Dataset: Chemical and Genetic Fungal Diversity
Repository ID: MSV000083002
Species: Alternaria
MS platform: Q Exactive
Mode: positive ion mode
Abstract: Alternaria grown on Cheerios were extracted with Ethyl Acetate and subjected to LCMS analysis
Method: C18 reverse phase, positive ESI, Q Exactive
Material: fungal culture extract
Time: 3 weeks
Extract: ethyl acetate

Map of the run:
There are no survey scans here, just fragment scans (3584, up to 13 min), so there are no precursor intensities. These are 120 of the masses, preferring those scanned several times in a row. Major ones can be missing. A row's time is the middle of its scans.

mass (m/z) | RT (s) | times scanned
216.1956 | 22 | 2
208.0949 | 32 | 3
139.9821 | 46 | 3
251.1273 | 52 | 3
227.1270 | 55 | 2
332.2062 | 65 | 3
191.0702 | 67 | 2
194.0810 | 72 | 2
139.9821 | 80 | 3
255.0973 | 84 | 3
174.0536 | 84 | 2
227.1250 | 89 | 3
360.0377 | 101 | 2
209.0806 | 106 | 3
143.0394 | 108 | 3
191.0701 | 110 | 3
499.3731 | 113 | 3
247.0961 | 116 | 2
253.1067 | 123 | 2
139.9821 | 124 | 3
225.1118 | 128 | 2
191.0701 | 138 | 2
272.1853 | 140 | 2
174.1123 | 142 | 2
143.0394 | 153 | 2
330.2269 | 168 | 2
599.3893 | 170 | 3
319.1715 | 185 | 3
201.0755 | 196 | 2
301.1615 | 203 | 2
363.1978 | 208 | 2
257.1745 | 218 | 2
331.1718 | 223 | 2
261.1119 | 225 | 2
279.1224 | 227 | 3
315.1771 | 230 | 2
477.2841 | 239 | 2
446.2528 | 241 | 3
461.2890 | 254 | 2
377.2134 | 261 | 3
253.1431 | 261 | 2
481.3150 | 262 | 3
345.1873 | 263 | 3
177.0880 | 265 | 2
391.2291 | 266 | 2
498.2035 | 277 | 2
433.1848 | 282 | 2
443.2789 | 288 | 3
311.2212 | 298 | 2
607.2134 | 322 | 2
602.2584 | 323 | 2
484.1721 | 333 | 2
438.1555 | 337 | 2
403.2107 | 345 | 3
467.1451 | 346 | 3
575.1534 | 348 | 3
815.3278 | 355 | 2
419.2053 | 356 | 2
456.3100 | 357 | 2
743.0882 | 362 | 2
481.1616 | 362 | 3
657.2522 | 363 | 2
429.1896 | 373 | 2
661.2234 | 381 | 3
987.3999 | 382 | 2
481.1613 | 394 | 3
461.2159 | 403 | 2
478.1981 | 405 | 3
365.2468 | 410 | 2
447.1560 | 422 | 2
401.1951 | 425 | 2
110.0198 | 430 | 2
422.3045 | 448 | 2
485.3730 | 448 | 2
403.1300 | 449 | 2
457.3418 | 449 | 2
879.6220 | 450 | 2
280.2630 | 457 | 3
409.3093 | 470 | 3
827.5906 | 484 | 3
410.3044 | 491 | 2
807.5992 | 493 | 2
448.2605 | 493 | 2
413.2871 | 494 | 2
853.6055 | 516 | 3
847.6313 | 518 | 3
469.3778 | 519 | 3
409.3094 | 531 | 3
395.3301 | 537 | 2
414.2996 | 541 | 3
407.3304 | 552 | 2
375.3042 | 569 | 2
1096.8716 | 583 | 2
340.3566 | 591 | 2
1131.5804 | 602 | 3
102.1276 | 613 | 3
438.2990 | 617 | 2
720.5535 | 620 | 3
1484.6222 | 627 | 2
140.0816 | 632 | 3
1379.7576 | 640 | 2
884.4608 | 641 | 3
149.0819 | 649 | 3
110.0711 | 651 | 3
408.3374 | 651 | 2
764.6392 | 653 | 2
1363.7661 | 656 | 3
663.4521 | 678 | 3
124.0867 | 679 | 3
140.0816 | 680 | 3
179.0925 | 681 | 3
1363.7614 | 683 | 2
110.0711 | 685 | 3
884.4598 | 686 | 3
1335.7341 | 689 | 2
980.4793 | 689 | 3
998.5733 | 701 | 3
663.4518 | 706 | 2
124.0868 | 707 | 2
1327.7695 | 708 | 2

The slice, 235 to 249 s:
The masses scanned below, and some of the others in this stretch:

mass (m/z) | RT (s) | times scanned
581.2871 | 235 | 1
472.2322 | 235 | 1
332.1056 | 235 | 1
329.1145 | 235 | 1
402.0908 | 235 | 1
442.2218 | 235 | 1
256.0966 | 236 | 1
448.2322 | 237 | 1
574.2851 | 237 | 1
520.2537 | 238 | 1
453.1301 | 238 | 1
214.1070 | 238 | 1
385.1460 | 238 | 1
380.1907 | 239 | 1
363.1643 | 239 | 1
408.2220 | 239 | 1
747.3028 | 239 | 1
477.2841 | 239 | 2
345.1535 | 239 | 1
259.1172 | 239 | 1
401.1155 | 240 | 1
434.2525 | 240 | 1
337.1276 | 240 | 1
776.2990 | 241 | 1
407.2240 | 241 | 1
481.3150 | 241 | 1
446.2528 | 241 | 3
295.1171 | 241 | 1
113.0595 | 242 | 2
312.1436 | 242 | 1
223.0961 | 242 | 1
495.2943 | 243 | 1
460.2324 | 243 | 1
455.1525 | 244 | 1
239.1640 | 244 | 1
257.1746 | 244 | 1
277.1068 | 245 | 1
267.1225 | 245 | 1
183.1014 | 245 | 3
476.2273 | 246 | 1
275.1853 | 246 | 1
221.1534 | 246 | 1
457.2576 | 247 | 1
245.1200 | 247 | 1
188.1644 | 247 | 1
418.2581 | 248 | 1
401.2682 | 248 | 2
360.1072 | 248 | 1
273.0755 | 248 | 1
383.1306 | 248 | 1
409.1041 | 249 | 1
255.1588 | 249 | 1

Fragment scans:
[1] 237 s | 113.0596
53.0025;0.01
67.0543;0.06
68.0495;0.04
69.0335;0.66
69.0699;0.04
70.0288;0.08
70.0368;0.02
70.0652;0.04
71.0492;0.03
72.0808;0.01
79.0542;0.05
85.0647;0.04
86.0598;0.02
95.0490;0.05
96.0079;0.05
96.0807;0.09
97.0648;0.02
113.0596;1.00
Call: Ion formula C6H9O2+; adduct and structure open.
Annotated peaks:
67.0543 C5H7+
69.0335 C4H5O+
69.0699 C5H9+
71.0492 C4H7O+
85.0647 C5H9O+
95.0490 C6H7O+
113.0596 C6H9O2+ precursor
Possible structures for C6H10O3 [M+H-H2O]+ (probability):
(Hydroxyethyl)methacrylate, C=C(C)C(=O)OCCO: 39%
something else: 61%

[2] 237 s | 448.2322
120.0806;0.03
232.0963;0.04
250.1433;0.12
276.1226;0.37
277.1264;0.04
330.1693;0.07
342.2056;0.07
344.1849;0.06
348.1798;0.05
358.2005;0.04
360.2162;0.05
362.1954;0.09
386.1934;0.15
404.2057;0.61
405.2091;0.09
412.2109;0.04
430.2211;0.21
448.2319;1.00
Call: Ion formula probably C24H34NO7+.
Annotated peaks:
120.0806 C8H10N+
232.0963 C13H14NO3+
250.1433 C14H20NO3+
276.1226 C15H18NO4+
330.1693 C19H24NO4+
342.2056 C21H28NO3+
344.1849 C20H26NO4+
348.1798 C19H26NO5+
358.2005 C21H28NO4+
360.2162 C21H30NO4+
362.1954 C20H28NO5+
404.2057 C22H30NO6+
412.2109 C24H30NO5+
430.2211 C24H32NO6+
448.2319 C24H34NO7+ precursor

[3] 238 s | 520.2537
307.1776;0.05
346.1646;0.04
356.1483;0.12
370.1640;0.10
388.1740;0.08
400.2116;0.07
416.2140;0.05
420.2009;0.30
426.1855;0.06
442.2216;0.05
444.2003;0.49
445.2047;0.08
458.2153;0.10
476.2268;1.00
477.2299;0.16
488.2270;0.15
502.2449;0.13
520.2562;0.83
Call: Ion C27H38NO9+; neutral C27H37NO9, RDBE 10; structure open.
Annotated peaks:
346.1646 C19H24NO5+
356.1483 C20H22NO5+
370.1640 C21H24NO5+
388.1740 C21H26NO6+
400.2116 C23H30NO5+
420.2009 C22H30NO7+
442.2216 C25H32NO6+
444.2003 C24H30NO7+
458.2153 C25H32NO7+
476.2268 C25H34NO8+
488.2270 C26H34NO8+
502.2449 C27H36NO8+
520.2562 C27H38NO9+ precursor

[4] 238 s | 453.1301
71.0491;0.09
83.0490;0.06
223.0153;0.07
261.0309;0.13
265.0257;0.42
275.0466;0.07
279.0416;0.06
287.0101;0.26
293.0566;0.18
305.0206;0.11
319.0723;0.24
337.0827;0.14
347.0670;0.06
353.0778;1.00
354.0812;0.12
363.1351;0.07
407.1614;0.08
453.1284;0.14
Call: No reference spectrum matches. Formula: undetermined. Fragments with one fitting formula: 83.0490 C5H7O+, 71.0491 C4H7O+.

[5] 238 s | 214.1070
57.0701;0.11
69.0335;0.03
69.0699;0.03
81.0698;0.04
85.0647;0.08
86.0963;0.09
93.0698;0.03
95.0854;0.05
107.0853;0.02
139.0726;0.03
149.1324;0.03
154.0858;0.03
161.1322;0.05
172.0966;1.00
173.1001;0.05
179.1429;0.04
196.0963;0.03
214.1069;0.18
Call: Ion formula C10H16NO4+; adduct and structure open.
Annotated peaks:
57.0701 C4H9+
81.0698 C6H9+
85.0647 C5H9O+
86.0963 C5H12N+
95.0854 C7H11+
172.0966 C8H14NO3+
214.1069 C10H16NO4+ precursor

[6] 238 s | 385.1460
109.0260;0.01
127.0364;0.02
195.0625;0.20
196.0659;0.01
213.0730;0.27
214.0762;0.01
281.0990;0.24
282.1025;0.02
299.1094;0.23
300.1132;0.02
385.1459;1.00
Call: Likely CC(O)CC(=O)OC(C)CC(=O)OC(C)CC(=O)OC(C)CC(=O)O (C16H26O9, [M+Na]+). Likely class: Carboxylic acids and derivatives.
Annotated peaks:
127.0364 C4H8NaO3+
195.0625 C8H12NaO4+
213.0730 C8H14NaO5+
281.0990 C12H18NaO6+
299.1094 C12H20NaO7+
385.1459 C16H26NaO9+ precursor
Possible structures for C16H26O9 [M+Na]+ (probability):
CC(O)CC(=O)OC(C)CC(=O)OC(C)CC(=O)OC(C)CC(=O)O: 78%
something else: 22%

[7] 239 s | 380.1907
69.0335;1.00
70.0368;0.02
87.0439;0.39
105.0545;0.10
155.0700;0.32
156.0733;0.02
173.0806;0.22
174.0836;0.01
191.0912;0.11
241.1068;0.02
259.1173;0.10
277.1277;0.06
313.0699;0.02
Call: Elutes with scan 6, and together they fit one molecule, C16H26O9, as [M+Na]+ there and [M+NH4]+ here. Likely CC(O)CC(=O)OC(C)CC(=O)OC(C)CC(=O)OC(C)CC(=O)O (C16H26O9, [M+NH4]+). Likely class: Carboxylic acids and derivatives.
Annotated peaks:
69.0335 C4H5O+
87.0439 C4H7O2+
105.0545 C4H9O3+
155.0700 C8H11O3+
173.0806 C8H13O4+
191.0912 C8H15O5+
259.1173 C12H19O6+
277.1277 C12H21O7+
Possible structures for C16H26O9 [M+NH4]+ (probability):
CC(O)CC(=O)OC(C)CC(=O)OC(C)CC(=O)OC(C)CC(=O)O: 78%
something else: 22%

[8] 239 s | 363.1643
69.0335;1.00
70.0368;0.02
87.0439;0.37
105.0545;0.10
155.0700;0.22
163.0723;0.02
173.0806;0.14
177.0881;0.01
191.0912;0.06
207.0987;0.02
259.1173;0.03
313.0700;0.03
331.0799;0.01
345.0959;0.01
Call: Appears at about the same time as scan 6, and the two masses fit one molecule, C16H26O9, as [M+Na]+ there and [M+H]+ here. Tentatively CC(O)CC(=O)OC(C)CC(=O)OC(C)CC(=O)OC(C)CC(=O)O or a related isomer (C16H26O9, [M+H]+). Likely class: Carboxylic acids and derivatives.
Annotated peaks:
69.0335 C4H5O+
87.0439 C4H7O2+
105.0545 C4H9O3+
155.0700 C8H11O3+
173.0806 C8H13O4+
191.0912 C8H15O5+
Possible structures for C16H26O9 [M+H]+ (probability):
CC(O)CC(=O)OC(C)CC(=O)OC(C)CC(=O)OC(C)CC(=O)O: 42%
something else: 58%

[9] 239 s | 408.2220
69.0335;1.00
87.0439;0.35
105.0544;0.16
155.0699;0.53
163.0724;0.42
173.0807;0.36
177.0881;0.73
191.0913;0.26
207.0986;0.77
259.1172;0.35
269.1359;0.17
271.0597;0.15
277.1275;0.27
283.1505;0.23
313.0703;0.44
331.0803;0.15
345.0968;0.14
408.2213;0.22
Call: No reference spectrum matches. Formula: undetermined. Fragments with one fitting formula: 173.0807 C8H13O4+, 155.0699 C8H11O3+, 105.0544 C4H9O3+, 87.0439 C4H7O2+, 69.0335 C4H5O+.

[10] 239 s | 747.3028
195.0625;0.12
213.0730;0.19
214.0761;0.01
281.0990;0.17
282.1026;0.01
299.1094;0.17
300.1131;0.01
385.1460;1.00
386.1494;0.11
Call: Comes out with scan 6, and together they fit one molecule, C16H26O9, as [M+Na]+ there and [2M+Na]+ here. So this ion is probably C32H52NaO18+.
Annotated peaks:
195.0625 C8H12NaO4+
213.0730 C8H14NaO5+
281.0990 C12H18NaO6+
299.1094 C12H20NaO7+
385.1460 C16H26NaO9+

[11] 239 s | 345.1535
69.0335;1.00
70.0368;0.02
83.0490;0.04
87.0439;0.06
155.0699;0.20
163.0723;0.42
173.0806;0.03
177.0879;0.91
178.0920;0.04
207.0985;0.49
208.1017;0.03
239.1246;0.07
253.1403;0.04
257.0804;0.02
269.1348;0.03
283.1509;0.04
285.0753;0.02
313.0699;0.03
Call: Ion formula C16H25O8+; adduct and structure open. Another ion of the same compound would help confirm this. Much of the strong signal is not assigned to this ion.

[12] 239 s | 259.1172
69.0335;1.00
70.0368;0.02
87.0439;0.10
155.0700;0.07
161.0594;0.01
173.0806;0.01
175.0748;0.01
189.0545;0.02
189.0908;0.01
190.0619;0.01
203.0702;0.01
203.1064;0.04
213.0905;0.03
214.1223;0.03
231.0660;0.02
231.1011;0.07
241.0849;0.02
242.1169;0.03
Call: Ion formula probably C12H19O6+.
Annotated peaks:
69.0335 C4H5O+
87.0439 C4H7O2+
155.0700 C8H11O3+

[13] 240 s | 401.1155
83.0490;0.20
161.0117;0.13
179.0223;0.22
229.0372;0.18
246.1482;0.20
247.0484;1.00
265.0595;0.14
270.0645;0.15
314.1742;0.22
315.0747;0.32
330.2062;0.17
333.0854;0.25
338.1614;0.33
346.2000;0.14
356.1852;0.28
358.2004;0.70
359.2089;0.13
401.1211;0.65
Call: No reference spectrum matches. Formula: undetermined. Fragments with one fitting formula: 83.0490 C5H7O+.

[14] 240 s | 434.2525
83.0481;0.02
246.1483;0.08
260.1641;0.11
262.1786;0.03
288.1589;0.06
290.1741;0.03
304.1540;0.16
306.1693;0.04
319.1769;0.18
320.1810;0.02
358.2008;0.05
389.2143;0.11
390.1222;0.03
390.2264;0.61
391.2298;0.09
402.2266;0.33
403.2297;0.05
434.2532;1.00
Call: Ion formula probably C24H36NO6+.
Annotated peaks:
246.1483 C15H20NO2+
260.1641 C16H22NO2+
262.1786 C16H24NO2+
288.1589 C17H22NO3+
290.1741 C17H24NO3+
304.1540 C17H22NO4+
306.1693 C17H24NO4+
319.1769 C18H25NO4+•
358.2008 C21H28NO4+
390.2264 C22H32NO5+
402.2266 C23H32NO5+
434.2532 C24H36NO6+ precursor

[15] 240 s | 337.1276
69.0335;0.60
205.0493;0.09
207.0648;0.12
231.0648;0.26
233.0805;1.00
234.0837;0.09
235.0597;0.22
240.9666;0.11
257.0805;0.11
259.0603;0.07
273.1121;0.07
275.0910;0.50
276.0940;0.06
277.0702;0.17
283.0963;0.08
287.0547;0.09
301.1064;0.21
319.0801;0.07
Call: C17H21O7+; most likely C17H20O7 as [M+H]+. No structure assigned.
Annotated peaks:
69.0335 C4H5O+
205.0493 C11H9O4+
207.0648 C11H11O4+
231.0648 C13H11O4+
233.0805 C13H13O4+
235.0597 C12H11O5+
257.0805 C15H13O4+
259.0603 C14H11O5+
273.1121 C16H17O4+
275.0910 C15H15O5+
277.0702 C14H13O6+
283.0963 C17H15O4+
301.1064 C17H17O5+

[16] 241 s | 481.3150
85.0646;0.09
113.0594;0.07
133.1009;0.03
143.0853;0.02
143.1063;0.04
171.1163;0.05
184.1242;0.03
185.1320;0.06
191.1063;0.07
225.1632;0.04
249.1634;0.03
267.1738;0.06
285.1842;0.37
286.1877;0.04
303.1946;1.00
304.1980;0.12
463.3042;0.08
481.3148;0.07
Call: C27H45O7+; most likely C27H44O7 as [M+H]+. No structure assigned. Likely class: Steroids and steroid derivatives.
Annotated peaks:
85.0646 C5H9O+
113.0594 C6H9O2+
171.1163 C13H15+
185.1320 C14H17+
191.1063 C12H15O2+
303.1946 C19H27O3+
463.3042 C27H43O6+
481.3148 C27H45O7+ precursor

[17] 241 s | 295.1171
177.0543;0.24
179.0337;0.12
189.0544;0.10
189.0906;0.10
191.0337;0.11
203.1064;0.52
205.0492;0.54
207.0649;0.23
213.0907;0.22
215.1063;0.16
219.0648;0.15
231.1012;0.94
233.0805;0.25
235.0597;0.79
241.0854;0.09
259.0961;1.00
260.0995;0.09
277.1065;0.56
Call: [M+H]+ of 3-(2,4-dihydroxypentyl)-8-hydroxy-6-methoxyisochromen-1-one (C15H18O6); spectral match. COc1cc(O)c2c(=O)oc(CC(O)CC(C)O)cc2c1. Compound class: Isocoumarins and derivatives.
Annotated peaks:
177.0543 C10H9O3+
179.0337 C9H7O4+
189.0544 C11H9O3+
189.0906 C12H13O2+
191.0337 C10H7O4+ from *c1cc2cc(OC)cc(O)c2c(=O)o1
203.1064 C13H15O2+
205.0492 C11H9O4+ from *Cc1cc2cc(OC)cc(O)c2c(=O)o1
207.0649 C11H11O4+ from *Cc1cc2cc(OC)cc(O)c2c(=O)o1
213.0907 C14H13O2+
215.1063 C14H15O2+
219.0648 C12H11O4+
231.1012 C14H15O3+
233.0805 C13H13O4+
235.0597 C12H11O5+ from *C(O)Cc1cc2cc(OC)cc(O)c2c(=O)o1
241.0854 C15H13O3+
259.0961 C15H15O4+
277.1065 C15H17O5+

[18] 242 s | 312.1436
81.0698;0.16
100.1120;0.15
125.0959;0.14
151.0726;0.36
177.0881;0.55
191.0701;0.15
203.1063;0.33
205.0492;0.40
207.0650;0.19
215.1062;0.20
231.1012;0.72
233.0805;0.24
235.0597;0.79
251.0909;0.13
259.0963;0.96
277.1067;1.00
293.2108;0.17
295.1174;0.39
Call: Elutes with scan 17, and together they fit one molecule, C15H18O6, as [M+H]+ there and [M+NH4]+ here. So this ion is probably C15H22NO6+.
Annotated peaks:
81.0698 C6H9+
125.0959 C8H13O+
191.0701 C11H11O3+
203.1063 C13H15O2+
207.0650 C11H11O4+
215.1062 C14H15O2+
231.1012 C14H15O3+
233.0805 C13H13O4+
235.0597 C12H11O5+
251.0909 C13H15O5+
259.0963 C15H15O4+
277.1067 C15H17O5+
295.1174 C15H19O6+

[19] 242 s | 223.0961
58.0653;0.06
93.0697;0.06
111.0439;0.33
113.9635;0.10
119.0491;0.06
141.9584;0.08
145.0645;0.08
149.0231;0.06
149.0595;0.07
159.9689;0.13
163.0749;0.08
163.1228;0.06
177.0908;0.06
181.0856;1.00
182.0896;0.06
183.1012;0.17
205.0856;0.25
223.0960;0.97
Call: C12H15O4+; most likely C12H14O4 as [M+H]+. No structure assigned.
Annotated peaks:
93.0697 C7H9+
111.0439 C6H7O2+
119.0491 C8H7O+
145.0645 C10H9O+
149.0231 C8H5O3+
149.0595 C9H9O2+
163.0749 C10H11O2+
177.0908 C11H13O2+
181.0856 C10H13O3+
205.0856 C12H13O3+
223.0960 C12H15O4+ precursor

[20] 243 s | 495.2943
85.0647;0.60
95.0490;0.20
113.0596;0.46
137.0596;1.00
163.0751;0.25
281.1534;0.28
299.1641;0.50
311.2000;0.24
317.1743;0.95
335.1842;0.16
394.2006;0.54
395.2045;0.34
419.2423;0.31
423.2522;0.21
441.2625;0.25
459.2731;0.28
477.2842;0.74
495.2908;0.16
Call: Ion formula C27H43O8+; adduct and structure open.
Annotated peaks:
85.0647 C5H9O+
95.0490 C6H7O+
113.0596 C6H9O2+
137.0596 C8H9O2+
163.0751 C10H11O2+
317.1743 C19H25O4+
335.1842 C19H27O5+
395.2045 C21H31O7+
419.2423 C24H35O6+
423.2522 C27H35O4+
441.2625 C27H37O5+
459.2731 C27H39O6+
477.2842 C27H41O7+
495.2908 C27H43O8+ precursor

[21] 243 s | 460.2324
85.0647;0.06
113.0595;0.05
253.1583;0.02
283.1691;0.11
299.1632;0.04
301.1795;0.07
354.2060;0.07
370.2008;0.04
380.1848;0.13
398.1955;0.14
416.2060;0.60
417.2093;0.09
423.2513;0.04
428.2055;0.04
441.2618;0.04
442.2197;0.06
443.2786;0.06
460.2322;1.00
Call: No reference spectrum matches. Formula candidates: C25H34NO7+ 0.81. If right, neutral C25H33NO7, [M+H]+. Assuming C25H34NO7+: fragments: 428.2055 C24H30NO6+, 416.2060 C23H30NO6+, 398.1955 C23H28NO5+, 380.1848 C23H26NO4+, 370.2008 C22H28NO4+, 354.2060 C22H28NO3+, 301.1795 C19H25O3+, 299.1632 C19H23O3+, 283.1691 C19H23O2+, 253.1583 C18H21O+, 113.0595 C6H9O2+, 85.0647 C5H9O+.

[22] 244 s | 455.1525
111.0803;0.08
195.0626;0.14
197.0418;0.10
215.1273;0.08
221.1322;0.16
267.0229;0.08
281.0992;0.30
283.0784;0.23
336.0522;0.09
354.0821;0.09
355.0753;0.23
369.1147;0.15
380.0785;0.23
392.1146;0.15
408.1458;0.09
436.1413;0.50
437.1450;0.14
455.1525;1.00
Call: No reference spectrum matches. Formula: undetermined. Fragments with one fitting formula: 111.0803 C7H11O+.

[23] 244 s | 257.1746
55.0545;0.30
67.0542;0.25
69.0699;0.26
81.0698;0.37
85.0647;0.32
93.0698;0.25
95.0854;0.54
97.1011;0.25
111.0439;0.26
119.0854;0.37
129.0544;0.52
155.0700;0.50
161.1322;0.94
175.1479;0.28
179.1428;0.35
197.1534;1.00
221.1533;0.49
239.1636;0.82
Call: Ion formula C14H25O4+; adduct and structure open.
Annotated peaks:
55.0545 C4H7+
67.0542 C5H7+
69.0699 C5H9+
81.0698 C6H9+
85.0647 C5H9O+
93.0698 C7H9+
95.0854 C7H11+
97.1011 C7H13+
111.0439 C6H7O2+
119.0854 C9H11+
129.0544 C6H9O3+
155.0700 C8H11O3+
161.1322 C12H17+
175.1479 C13H19+
179.1428 C12H19O+
197.1534 C12H21O2+
221.1533 C14H21O2+
239.1636 C14H23O3+

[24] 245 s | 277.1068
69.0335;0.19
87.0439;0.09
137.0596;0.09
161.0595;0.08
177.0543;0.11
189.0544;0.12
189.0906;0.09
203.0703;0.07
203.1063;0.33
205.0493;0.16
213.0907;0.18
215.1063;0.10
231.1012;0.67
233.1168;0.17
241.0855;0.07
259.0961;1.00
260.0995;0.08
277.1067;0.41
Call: Comes out with scan 17, and the two masses fit one molecule, C15H18O6, as [M+H]+ there and [M+H-H2O]+ here. So this ion is probably C15H17O5+.
Annotated peaks:
69.0335 C4H5O+
87.0439 C4H7O2+
137.0596 C8H9O2+
161.0595 C10H9O2+
177.0543 C10H9O3+
189.0544 C11H9O3+
189.0906 C12H13O2+
203.0703 C12H11O3+
203.1063 C13H15O2+
205.0493 C11H9O4+
213.0907 C14H13O2+
215.1063 C14H15O2+
231.1012 C14H15O3+
233.1168 C14H17O3+
241.0855 C15H13O3+
259.0961 C15H15O4+
277.1067 C15H17O5+ precursor

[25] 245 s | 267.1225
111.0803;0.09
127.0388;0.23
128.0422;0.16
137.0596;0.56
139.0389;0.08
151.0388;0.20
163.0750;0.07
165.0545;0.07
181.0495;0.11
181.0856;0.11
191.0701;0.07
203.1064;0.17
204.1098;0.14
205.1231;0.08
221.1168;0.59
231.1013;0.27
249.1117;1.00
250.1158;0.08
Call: Ion formula C14H19O5+; adduct and structure open.
Annotated peaks:
111.0803 C7H11O+
127.0388 C6H7O3+
137.0596 C8H9O2+
139.0389 C7H7O3+
151.0388 C8H7O3+
163.0750 C10H11O2+
165.0545 C9H9O3+
181.0495 C9H9O4+
181.0856 C10H13O3+
191.0701 C11H11O3+
203.1064 C13H15O2+
221.1168 C13H17O3+
231.1013 C14H15O3+
249.1117 C14H17O4+

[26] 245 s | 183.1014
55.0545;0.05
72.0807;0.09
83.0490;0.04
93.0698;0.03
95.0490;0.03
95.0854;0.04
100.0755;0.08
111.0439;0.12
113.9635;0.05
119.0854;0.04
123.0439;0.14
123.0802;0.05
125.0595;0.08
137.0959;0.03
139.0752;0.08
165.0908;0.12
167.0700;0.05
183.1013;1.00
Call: Ion formula C10H15O3+; adduct and structure open.
Annotated peaks:
55.0545 C4H7+
83.0490 C5H7O+
93.0698 C7H9+
95.0490 C6H7O+
95.0854 C7H11+
111.0439 C6H7O2+
119.0854 C9H11+
123.0439 C7H7O2+
123.0802 C8H11O+
125.0595 C7H9O2+
137.0959 C9H13O+
139.0752 C8H11O2+
165.0908 C10H13O2+
167.0700 C9H11O3+
183.1013 C10H15O3+ precursor

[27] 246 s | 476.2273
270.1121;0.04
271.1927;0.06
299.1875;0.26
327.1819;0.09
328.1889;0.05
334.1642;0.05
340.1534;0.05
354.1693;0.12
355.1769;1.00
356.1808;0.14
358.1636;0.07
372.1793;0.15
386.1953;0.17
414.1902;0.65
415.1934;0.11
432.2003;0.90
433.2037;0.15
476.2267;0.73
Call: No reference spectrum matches. Formula candidates: C25H34NO8+ 0.74. Assuming C25H34NO8+: peaks explained: 432.2003 C23H30NO7+, 414.1902 C23H28NO6+, 386.1953 C22H28NO5+, 372.1793 C21H26NO5+, 358.1636 C20H24NO5+, 354.1693 C21H24NO4+, 340.1534 C20H22NO4+, 334.1642 C18H24NO5+, 328.1889 C20H26NO3+, 270.1121 C16H16NO3+.

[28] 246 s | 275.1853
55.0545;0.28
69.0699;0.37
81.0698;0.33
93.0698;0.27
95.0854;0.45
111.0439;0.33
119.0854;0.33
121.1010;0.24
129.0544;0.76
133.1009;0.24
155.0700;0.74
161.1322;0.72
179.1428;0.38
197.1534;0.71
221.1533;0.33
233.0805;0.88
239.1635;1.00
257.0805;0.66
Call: C14H27O5+; most likely C14H26O5 as [M+H]+. No structure assigned.
Annotated peaks:
55.0545 C4H7+
69.0699 C5H9+
81.0698 C6H9+
93.0698 C7H9+
95.0854 C7H11+
111.0439 C6H7O2+
119.0854 C9H11+
121.1010 C9H13+
129.0544 C6H9O3+
133.1009 C10H13+
161.1322 C12H17+
179.1428 C12H19O+
197.1534 C12H21O2+
221.1533 C14H21O2+
239.1635 C14H23O3+

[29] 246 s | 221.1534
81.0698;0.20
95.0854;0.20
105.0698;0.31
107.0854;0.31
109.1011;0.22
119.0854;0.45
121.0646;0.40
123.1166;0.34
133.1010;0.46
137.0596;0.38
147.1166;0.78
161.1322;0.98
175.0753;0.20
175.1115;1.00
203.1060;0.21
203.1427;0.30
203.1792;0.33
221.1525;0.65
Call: Ion formula C14H21O2+; adduct and structure open.
Annotated peaks:
81.0698 C6H9+
95.0854 C7H11+
105.0698 C8H9+
107.0854 C8H11+
109.1011 C8H13+
119.0854 C9H11+
121.0646 C8H9O+
123.1166 C9H15+
133.1010 C10H13+
137.0596 C8H9O2+
147.1166 C11H15+
161.1322 C12H17+
175.1115 C12H15O+
203.1427 C14H19O+
221.1525 C14H21O2+ precursor

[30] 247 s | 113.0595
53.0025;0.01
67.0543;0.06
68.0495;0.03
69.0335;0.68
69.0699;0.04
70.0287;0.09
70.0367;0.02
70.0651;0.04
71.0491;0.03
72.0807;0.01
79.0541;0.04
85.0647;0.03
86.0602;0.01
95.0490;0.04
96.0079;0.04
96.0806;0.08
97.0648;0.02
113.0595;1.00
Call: Ion formula C6H9O2+; adduct and structure open.
Annotated peaks:
67.0543 C5H7+
69.0335 C4H5O+
69.0699 C5H9+
71.0491 C4H7O+
95.0490 C6H7O+
113.0595 C6H9O2+ precursor
Possible structures for C6H10O3 [M+H-H2O]+ (probability):
(Hydroxyethyl)methacrylate, C=C(C)C(=O)OCCO: 39%
something else: 61%

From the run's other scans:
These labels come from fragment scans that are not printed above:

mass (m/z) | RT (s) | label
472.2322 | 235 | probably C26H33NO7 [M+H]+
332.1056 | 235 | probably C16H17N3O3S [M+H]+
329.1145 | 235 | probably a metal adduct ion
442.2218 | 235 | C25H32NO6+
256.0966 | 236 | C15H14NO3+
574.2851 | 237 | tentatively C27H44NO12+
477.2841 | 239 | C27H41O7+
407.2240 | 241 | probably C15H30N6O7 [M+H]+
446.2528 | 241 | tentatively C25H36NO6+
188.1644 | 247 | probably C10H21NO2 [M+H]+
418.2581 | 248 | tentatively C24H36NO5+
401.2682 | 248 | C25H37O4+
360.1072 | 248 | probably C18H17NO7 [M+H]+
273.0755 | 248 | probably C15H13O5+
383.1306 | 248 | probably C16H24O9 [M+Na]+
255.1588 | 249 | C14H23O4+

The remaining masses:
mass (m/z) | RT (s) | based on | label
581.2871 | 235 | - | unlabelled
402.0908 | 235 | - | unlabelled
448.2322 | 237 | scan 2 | tentatively C24H34NO7+
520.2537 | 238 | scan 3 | C27H38NO9+
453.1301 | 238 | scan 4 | unlabelled
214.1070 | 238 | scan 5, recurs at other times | C10H16NO4+ (perhaps background, or a peak's tail)
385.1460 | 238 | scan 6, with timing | probably [M+Na]+ of the molecule that gives 380.1907 (C16H26O9)
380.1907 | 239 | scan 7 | likely CC(O)CC(=O)OC(C)CC(=O)OC(C)CC(=O)OC(C)CC(=O)O, C16H26O9 [M+NH4]+
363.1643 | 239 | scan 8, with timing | probably [M+H]+ of the molecule that gives 380.1907 (C16H26O9)
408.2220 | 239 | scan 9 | unlabelled
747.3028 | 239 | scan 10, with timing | probably [2M+Na]+ of the molecule that gives 380.1907 (C16H26O9)
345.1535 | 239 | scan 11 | probably C16H25O8+ (the spectrum may be mixed)
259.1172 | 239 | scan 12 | tentatively C12H19O6+
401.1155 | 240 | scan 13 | unlabelled
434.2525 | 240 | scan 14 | tentatively C24H36NO6+
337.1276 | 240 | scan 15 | probably C17H20O7 [M+H]+
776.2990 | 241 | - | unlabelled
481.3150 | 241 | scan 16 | probably C27H44O7 [M+H]+
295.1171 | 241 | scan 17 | putatively 3-(2,4-dihydroxypentyl)-8-hydroxy-6-methoxyisochromen-1-one, C15H18O6 [M+H]+
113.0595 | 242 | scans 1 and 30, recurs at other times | C6H9O2+ (perhaps background, or a peak's tail)
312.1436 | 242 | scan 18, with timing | probably [M+NH4]+ of the molecule that gives 295.1171 (C15H18O6)
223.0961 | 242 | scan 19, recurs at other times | probably C12H14O4 [M+H]+ (perhaps background, or a peak's tail)
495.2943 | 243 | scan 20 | C27H43O8+
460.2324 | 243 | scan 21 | unlabelled
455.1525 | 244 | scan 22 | unlabelled
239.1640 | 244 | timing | probably [M+H-2H2O]+ of the molecule that gives 275.1853 (C14H26O5)
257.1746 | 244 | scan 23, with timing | probably [M+H-H2O]+ of the molecule that gives 275.1853 (C14H26O5)
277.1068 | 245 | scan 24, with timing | probably [M+H-H2O]+ of the molecule that gives 295.1171 (C15H18O6)
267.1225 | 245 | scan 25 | C14H19O5+
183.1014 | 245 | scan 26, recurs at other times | C10H15O3+ (perhaps background, or a peak's tail)
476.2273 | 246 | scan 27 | unlabelled
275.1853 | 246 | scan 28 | probably C14H26O5 [M+H]+
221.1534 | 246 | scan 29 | C14H21O2+
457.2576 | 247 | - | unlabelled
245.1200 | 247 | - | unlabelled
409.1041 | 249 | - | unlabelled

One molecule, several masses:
- At 239 s, 4 masses probably come from one molecule, likely CC(O)CC(=O)OC(C)CC(=O)OC(C)CC(=O)OC(C)CC(=O)O (C16H26O9): 380.1907 [M+NH4]+, 363.1643 [M+H]+, 385.1460 [M+Na]+ and 747.3028 [2M+Na]+.
- At 241 s, 3 masses probably come from one molecule, putatively 3-(2,4-dihydroxypentyl)-8-hydroxy-6-methoxyisochromen-1-one (C15H18O6): 295.1171 [M+H]+, 312.1436 [M+NH4]+ and 277.1068 [M+H-H2O]+.
- At 246 s, 3 masses probably come from one molecule, C14H26O5: 275.1853 [M+H]+, 257.1746 [M+H-H2O]+ and 239.1640 [M+H-2H2O]+.